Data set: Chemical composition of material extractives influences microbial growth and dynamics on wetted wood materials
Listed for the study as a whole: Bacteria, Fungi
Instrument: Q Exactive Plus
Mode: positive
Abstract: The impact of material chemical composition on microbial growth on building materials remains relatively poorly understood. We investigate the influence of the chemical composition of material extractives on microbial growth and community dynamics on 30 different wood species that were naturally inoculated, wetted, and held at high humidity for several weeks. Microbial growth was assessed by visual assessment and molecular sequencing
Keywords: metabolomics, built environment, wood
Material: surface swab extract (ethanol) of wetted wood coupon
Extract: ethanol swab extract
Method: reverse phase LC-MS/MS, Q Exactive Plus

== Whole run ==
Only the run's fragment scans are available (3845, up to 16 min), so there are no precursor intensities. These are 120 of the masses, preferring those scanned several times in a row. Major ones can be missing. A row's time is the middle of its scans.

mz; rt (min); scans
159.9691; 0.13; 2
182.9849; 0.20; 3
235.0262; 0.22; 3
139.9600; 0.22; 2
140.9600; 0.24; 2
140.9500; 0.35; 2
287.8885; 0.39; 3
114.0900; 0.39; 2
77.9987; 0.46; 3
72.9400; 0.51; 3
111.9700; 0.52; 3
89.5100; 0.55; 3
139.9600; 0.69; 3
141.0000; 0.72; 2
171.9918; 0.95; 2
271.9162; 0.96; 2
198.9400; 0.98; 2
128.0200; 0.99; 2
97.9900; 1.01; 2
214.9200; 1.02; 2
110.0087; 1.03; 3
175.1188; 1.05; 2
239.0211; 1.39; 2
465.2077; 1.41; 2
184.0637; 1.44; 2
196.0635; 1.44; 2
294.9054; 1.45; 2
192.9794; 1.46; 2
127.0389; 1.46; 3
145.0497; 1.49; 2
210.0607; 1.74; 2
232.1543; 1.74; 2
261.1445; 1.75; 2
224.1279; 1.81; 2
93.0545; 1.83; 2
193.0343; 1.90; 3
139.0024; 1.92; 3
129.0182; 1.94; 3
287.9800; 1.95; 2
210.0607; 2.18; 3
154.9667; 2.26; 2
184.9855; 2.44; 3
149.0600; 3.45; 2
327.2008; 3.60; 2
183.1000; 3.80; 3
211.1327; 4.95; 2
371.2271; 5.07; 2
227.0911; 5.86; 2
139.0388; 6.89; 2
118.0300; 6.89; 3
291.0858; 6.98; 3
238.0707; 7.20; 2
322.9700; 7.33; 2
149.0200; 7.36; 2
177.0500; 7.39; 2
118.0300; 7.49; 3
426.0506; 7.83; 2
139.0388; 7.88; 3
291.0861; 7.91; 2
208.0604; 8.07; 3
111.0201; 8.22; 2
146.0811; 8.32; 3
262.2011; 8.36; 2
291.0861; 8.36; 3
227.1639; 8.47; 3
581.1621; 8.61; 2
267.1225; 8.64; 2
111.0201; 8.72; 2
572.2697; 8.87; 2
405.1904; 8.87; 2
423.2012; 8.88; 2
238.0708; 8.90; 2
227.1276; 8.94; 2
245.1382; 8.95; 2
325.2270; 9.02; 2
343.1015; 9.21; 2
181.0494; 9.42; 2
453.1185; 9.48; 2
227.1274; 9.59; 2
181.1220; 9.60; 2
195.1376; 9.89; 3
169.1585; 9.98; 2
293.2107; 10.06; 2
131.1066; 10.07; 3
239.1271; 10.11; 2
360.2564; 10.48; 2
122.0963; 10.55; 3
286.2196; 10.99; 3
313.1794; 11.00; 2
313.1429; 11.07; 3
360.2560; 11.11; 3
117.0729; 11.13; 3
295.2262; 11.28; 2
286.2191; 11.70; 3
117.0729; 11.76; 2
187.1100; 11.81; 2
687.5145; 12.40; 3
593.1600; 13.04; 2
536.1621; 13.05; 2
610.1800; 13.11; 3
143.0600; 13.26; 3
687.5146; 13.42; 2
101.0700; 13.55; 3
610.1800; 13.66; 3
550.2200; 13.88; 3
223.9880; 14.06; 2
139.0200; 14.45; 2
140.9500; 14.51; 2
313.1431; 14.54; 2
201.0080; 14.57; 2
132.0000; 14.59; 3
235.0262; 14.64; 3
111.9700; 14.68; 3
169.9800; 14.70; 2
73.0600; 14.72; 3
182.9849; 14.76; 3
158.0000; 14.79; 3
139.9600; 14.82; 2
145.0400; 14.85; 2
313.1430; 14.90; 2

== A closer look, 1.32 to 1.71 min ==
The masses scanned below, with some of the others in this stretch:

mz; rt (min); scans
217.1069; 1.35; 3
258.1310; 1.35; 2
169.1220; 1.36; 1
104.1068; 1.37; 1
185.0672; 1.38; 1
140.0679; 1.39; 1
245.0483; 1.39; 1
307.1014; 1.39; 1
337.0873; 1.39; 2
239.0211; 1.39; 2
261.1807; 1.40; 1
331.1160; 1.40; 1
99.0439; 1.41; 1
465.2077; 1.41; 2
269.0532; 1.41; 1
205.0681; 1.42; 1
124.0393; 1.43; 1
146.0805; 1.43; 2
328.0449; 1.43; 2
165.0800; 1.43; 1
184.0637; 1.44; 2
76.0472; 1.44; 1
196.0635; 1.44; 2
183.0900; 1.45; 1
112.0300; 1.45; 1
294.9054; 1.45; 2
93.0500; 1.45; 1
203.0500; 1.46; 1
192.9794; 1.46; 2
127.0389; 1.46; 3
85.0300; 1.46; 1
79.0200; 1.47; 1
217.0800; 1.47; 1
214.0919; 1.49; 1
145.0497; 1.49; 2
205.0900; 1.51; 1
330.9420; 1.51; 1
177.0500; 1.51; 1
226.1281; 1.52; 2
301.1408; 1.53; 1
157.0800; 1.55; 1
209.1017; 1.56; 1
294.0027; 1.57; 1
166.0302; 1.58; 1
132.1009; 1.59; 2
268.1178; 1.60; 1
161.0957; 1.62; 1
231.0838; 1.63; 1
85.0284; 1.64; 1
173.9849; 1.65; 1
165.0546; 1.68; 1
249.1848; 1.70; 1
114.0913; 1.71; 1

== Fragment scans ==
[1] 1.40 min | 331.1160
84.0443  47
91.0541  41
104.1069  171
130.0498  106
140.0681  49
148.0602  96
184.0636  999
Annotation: Best ion formula, uncertain: C18H19O6+. The call may need more than this one scan. Some main peaks are unassigned, so the spectrum may be mixed.

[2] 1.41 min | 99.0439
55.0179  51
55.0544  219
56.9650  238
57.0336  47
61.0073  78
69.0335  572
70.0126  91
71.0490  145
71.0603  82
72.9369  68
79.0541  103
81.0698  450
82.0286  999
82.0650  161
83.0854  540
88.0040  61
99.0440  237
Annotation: Best ion formula, uncertain: C5H7O2+. Some main peaks are unassigned, so the spectrum may be mixed.

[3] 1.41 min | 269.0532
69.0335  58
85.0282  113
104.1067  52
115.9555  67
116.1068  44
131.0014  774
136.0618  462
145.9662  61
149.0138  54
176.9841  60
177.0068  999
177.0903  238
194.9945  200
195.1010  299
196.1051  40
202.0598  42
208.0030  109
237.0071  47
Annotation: Probably not a sample metabolite as such: calcium adduct ion, CaC7H17O8+.

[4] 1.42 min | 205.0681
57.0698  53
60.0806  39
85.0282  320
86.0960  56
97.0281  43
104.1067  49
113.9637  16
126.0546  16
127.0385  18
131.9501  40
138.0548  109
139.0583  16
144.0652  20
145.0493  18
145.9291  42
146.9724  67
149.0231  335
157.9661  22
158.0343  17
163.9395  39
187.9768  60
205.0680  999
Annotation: No confident formula. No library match.

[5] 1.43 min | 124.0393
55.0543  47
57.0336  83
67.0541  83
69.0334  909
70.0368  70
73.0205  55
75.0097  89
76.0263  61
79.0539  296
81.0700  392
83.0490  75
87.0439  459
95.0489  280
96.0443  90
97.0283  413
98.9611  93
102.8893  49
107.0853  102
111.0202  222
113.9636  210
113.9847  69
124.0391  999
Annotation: Ion formula C6H6NO2+; adduct and structure open.

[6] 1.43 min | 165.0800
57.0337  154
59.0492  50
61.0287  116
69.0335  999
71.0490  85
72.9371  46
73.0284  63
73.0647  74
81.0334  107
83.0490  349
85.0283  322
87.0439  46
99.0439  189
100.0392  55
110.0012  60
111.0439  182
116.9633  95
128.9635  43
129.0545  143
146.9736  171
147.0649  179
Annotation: Fragments with one fitting formula: 59.0492 C3H7O+, 57.0337 C3H5O+. No confident formula. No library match.

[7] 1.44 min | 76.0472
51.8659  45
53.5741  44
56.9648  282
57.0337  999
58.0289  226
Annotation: Likely formula C3H6O2 ([M+H]+, ion C3H7O2+). The selected precursor is its M+1 isotope peak.

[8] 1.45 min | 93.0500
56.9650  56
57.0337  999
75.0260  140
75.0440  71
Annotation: No confident formula. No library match.

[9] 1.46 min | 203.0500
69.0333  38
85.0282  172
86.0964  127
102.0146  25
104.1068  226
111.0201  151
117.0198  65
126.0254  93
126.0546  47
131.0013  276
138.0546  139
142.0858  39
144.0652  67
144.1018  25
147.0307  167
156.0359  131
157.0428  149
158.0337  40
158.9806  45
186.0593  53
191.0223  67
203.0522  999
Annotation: Mass differences fit CH2O2 to 157.0428. No confident formula. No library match.

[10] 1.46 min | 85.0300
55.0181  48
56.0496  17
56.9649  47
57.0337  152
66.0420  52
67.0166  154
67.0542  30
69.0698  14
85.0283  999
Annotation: Fragments with one fitting formula: 57.0337 C3H5O+, 55.0181 C3H3O+. No confident formula. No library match.

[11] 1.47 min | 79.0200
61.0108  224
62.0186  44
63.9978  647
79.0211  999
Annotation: Ion formula C2H7OS+; adduct and structure open.
Possible structures for C2H6OS [M+H]+ (probability):
Dimethyl sulfoxide, C[S+](C)[O-]: 0.15
2-Mercaptoethanol, OCCS: 0.07
methylsulfanyloxymethane, COSC: 0.04
C=S(C)O: 0.04
1-sulfanylethanol, CC(O)S: 0.04
not listed: 0.66
Peak assignments:
61.0108 C2H5S+
79.0211 precursor

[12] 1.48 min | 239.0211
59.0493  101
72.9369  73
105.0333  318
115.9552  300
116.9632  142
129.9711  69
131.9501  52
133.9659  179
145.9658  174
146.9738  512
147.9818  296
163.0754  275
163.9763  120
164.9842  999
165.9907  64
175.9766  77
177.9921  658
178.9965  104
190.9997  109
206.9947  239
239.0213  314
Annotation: Probably not a sample metabolite as such: iron adduct ion, FeC6H15O6+.

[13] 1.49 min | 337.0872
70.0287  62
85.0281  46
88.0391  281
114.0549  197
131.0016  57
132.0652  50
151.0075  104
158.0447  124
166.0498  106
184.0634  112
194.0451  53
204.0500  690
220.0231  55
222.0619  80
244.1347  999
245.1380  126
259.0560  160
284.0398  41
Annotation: Likely formula C11H16N2O10 ([M+H]+, ion C11H17N2O10+). Likely class: Carboxylic acids and derivatives. This scan alone may not settle the call.
Possible structures for C11H16N2O10 [M+H]+ (probability):
NC(CC(=O)O)C(=O)NC(CC(O)(CC(=O)O)C(=O)O)C(=O)O (in silico): 0.11
O=C(O)CC(NCC(NC(CC(=O)O)C(=O)O)C(=O)O)C(=O)O: 0.03
not listed: 0.86
Peak assignments:
70.0287 C3H4NO+
85.0281 C4H5O2+
88.0391 C3H6NO2+
114.0549 C5H8NO2+
132.0652 C5H10NO3+
158.0447 C6H8NO4+
166.0498 C8H8NO3+
194.0451 C9H8NO4+
204.0500 C7H10NO6+
220.0231 C10H6NO5+
222.0619 C7H12NO7+
259.0560 C9H11N2O7+
284.0398 C11H10NO8+

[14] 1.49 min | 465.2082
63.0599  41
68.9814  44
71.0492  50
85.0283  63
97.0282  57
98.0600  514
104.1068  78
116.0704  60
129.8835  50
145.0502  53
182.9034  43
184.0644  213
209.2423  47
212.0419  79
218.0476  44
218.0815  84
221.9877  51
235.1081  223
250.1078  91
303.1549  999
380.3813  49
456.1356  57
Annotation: Tentatively COC1=C(NC(CCC(N)=O)COC2OC(CO)C(O)C(O)C2O)CC(O)(CO)CC1=O or a related isomer (C19H32N2O11, [M+H]+).
Possible structures for C19H32N2O11 [M+H]+ (probability):
COC1=C(NC(CCC(N)=O)COC2OC(CO)C(O)C(O)C2O)CC(O)(CO)CC1=O: 0.38
COC1=C(NC(CCC(N)=O)COC2C(CO)OC(O)C(O)C2O)CC(O)(CO)CC1=O: 0.18
COC1=C(NC(CO)CCC(N)=O)CC(CO)(OC2C(CO)OC(O)C(O)C2O)CC1=O: 0.03
not listed: 0.41
Peak assignments:
71.0492 C4H7O+
85.0283 C4H5O2+
97.0282 C5H5O2+
98.0600 C5H8NO+
104.1068 C5H14NO+
116.0704 C5H10NO2+
145.0502 C6H9O4+
218.0815 C12H12NO3+
221.9877 C5H4NO9+
235.1081 C12H15N2O3+
250.1078 C13H16NO4+
303.1549 C13H23N2O6+

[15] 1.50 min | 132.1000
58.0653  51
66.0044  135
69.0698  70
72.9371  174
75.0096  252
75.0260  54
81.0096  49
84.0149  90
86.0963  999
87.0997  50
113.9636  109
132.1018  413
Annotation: Likely formula C6H13NO2 ([M+H]+, ion C6H14NO2+). Likely class: Carboxylic acids and derivatives.
Peak assignments:
58.0653 C3H8N+
69.0698 C5H9+
86.0963 C5H12N+
132.1018 precursor

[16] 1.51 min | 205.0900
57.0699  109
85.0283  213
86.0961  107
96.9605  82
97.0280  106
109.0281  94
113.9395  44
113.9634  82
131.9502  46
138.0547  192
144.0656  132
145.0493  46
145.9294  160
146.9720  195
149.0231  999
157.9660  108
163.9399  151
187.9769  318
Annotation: Probably not a sample metabolite as such: calcium adduct ion, CaC9H18ONa+.

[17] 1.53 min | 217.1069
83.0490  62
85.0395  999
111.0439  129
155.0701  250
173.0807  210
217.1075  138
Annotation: Ion formula C10H17O5+; adduct and structure open. This scan alone may not settle the call. Some main peaks are unassigned, so the spectrum may be mixed.

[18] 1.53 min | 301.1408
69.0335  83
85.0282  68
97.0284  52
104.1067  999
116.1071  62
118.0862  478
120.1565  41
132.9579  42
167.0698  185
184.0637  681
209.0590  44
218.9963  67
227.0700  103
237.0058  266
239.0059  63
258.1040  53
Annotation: Ion formula C16H22NaO4+; adduct and structure open. This ion alone may not settle the call. Some main peaks are unassigned, so the spectrum may be mixed.

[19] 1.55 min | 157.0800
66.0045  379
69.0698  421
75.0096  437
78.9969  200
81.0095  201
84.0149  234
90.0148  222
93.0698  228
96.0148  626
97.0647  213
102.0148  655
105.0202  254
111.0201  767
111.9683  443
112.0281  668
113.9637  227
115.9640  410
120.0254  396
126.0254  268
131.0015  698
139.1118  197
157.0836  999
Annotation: Fragments with one fitting formula: 69.0698 C5H9+. No confident formula. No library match.

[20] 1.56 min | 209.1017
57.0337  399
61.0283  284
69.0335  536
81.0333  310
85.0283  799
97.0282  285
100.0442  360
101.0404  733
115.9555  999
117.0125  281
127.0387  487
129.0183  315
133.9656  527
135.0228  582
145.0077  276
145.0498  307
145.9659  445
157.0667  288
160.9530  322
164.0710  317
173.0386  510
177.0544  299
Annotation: Likely formula C8H16O6 ([M+H]+, ion C8H17O6+). Some main peaks are unassigned, so the spectrum may be mixed.

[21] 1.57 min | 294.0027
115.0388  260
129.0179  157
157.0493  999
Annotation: Tentative formulas, best first: C7H8N3O8S+, score 0.43. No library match.

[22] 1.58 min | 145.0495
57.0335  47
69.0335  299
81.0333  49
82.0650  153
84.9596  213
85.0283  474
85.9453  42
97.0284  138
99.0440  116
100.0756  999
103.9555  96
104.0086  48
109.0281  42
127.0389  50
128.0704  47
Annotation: Best ion formula, uncertain: C6H9O4+. May be an in-source fragment.

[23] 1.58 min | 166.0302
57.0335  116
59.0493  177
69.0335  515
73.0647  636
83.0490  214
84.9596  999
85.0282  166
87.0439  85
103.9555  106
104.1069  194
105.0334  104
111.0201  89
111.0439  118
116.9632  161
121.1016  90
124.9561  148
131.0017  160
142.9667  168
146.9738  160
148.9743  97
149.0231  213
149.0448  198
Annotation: Fragments with one fitting formula: 87.0439 C4H7O2+. No confident formula. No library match.

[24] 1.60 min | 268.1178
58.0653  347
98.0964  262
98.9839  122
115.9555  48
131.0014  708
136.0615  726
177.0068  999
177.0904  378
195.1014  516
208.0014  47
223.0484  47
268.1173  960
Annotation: Best ion formula, uncertain: C13H18NO5+. This scan alone may not settle the call.
Peak assignments:
58.0653 C3H8N+
98.0964 C6H12N+
136.0615 C4H10NO4+
177.0904 C11H13O2+
195.1014 C11H15O3+
268.1173 precursor

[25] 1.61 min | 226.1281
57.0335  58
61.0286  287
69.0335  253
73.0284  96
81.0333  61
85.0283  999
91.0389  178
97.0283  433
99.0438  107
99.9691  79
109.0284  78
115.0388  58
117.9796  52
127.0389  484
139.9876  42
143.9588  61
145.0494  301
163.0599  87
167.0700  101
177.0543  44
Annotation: Tentatively Eleutheroside C, CCOC1OC(CO)C(O)C(O)C1O or a related isomer (C8H16O6, [M+NH4]+). Likely class: Organooxygen compounds.
Peak assignments:
57.0335 C3H5O+
61.0286 C2H5O2+
69.0335 C4H5O+
73.0284 C3H5O2+
81.0333 C5H5O+
85.0283 C4H5O2+
91.0389 C3H7O3+
97.0283 C5H5O2+
99.0438 C5H7O2+
109.0284 C6H5O2+
115.0388 C5H7O3+
127.0389 C6H7O3+
145.0494 C6H9O4+
163.0599 C6H11O5+

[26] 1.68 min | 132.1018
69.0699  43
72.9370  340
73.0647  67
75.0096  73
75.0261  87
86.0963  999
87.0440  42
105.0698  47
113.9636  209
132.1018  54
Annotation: Likely formula C6H13NO2 ([M+H]+, ion C6H14NO2+). Likely class: Carboxylic acids and derivatives.
Peak assignments:
69.0699 C5H9+
73.0647 C4H9O+
86.0963 C5H12N+
87.0440 C4H7O2+
132.1018 precursor

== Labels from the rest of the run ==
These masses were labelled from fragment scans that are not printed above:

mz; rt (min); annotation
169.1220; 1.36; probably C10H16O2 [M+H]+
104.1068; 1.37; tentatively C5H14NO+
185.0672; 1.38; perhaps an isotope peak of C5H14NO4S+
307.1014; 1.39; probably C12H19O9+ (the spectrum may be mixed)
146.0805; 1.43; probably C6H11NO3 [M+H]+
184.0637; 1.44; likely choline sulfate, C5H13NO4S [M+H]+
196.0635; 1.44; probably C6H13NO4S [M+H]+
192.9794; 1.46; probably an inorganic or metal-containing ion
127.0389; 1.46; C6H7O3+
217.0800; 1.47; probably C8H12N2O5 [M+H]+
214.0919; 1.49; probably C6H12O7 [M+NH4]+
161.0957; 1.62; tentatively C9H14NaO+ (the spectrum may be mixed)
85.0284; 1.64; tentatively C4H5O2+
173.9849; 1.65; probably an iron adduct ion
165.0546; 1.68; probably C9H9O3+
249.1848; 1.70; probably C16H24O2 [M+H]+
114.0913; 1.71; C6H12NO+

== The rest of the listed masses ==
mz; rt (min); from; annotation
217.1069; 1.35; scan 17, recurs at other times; probably C10H17O5+ (the spectrum may be mixed) (perhaps background, or a peak's tail)
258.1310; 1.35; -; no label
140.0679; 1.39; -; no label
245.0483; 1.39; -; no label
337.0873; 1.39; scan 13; probably C11H16N2O10 [M+H]+
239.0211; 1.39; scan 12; probably an iron adduct ion
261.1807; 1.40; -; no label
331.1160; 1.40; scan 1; tentatively C18H19O6+ (the spectrum may be mixed)
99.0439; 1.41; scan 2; tentatively C5H7O2+ (the spectrum may be mixed)
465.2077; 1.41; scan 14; tentatively COC1=C(NC(CCC(N)=O)COC2OC(CO)C(O)C(O)C2O)CC(O)(CO)CC1=O or an isomer, C19H32N2O11 [M+H]+
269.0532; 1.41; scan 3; probably a calcium adduct ion
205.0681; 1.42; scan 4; no label
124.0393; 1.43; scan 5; probably C6H6NO2+
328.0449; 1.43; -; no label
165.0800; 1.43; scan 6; no label
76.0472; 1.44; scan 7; perhaps an isotope peak of C3H7O2+
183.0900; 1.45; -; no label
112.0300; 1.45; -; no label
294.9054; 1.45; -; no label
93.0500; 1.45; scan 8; no label
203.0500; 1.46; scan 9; no label
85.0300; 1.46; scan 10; no label
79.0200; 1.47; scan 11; C2H7OS+
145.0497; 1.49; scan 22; tentatively C6H9O4+
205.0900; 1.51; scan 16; probably a calcium adduct ion
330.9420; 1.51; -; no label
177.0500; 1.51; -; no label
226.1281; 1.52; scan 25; tentatively Eleutheroside C or an isomer, C8H16O6 [M+NH4]+
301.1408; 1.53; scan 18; probably C16H22NaO4+ (the spectrum may be mixed)
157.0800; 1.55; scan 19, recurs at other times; no label (perhaps background, or a peak's tail)
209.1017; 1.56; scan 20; probably C8H16O6 [M+H]+ (the spectrum may be mixed)
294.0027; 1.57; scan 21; no label
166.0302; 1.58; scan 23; no label
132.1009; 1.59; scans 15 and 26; probably C6H13NO2 [M+H]+
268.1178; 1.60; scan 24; tentatively C13H18NO5+
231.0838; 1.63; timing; probably [M+Na]+ of the molecule that gives 209.1017 (C8H16O6)

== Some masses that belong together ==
- At 1.56 min, 2 masses probably come from one molecule, C8H16O6: 209.1017 [M+H]+ and 231.0838 [M+Na]+.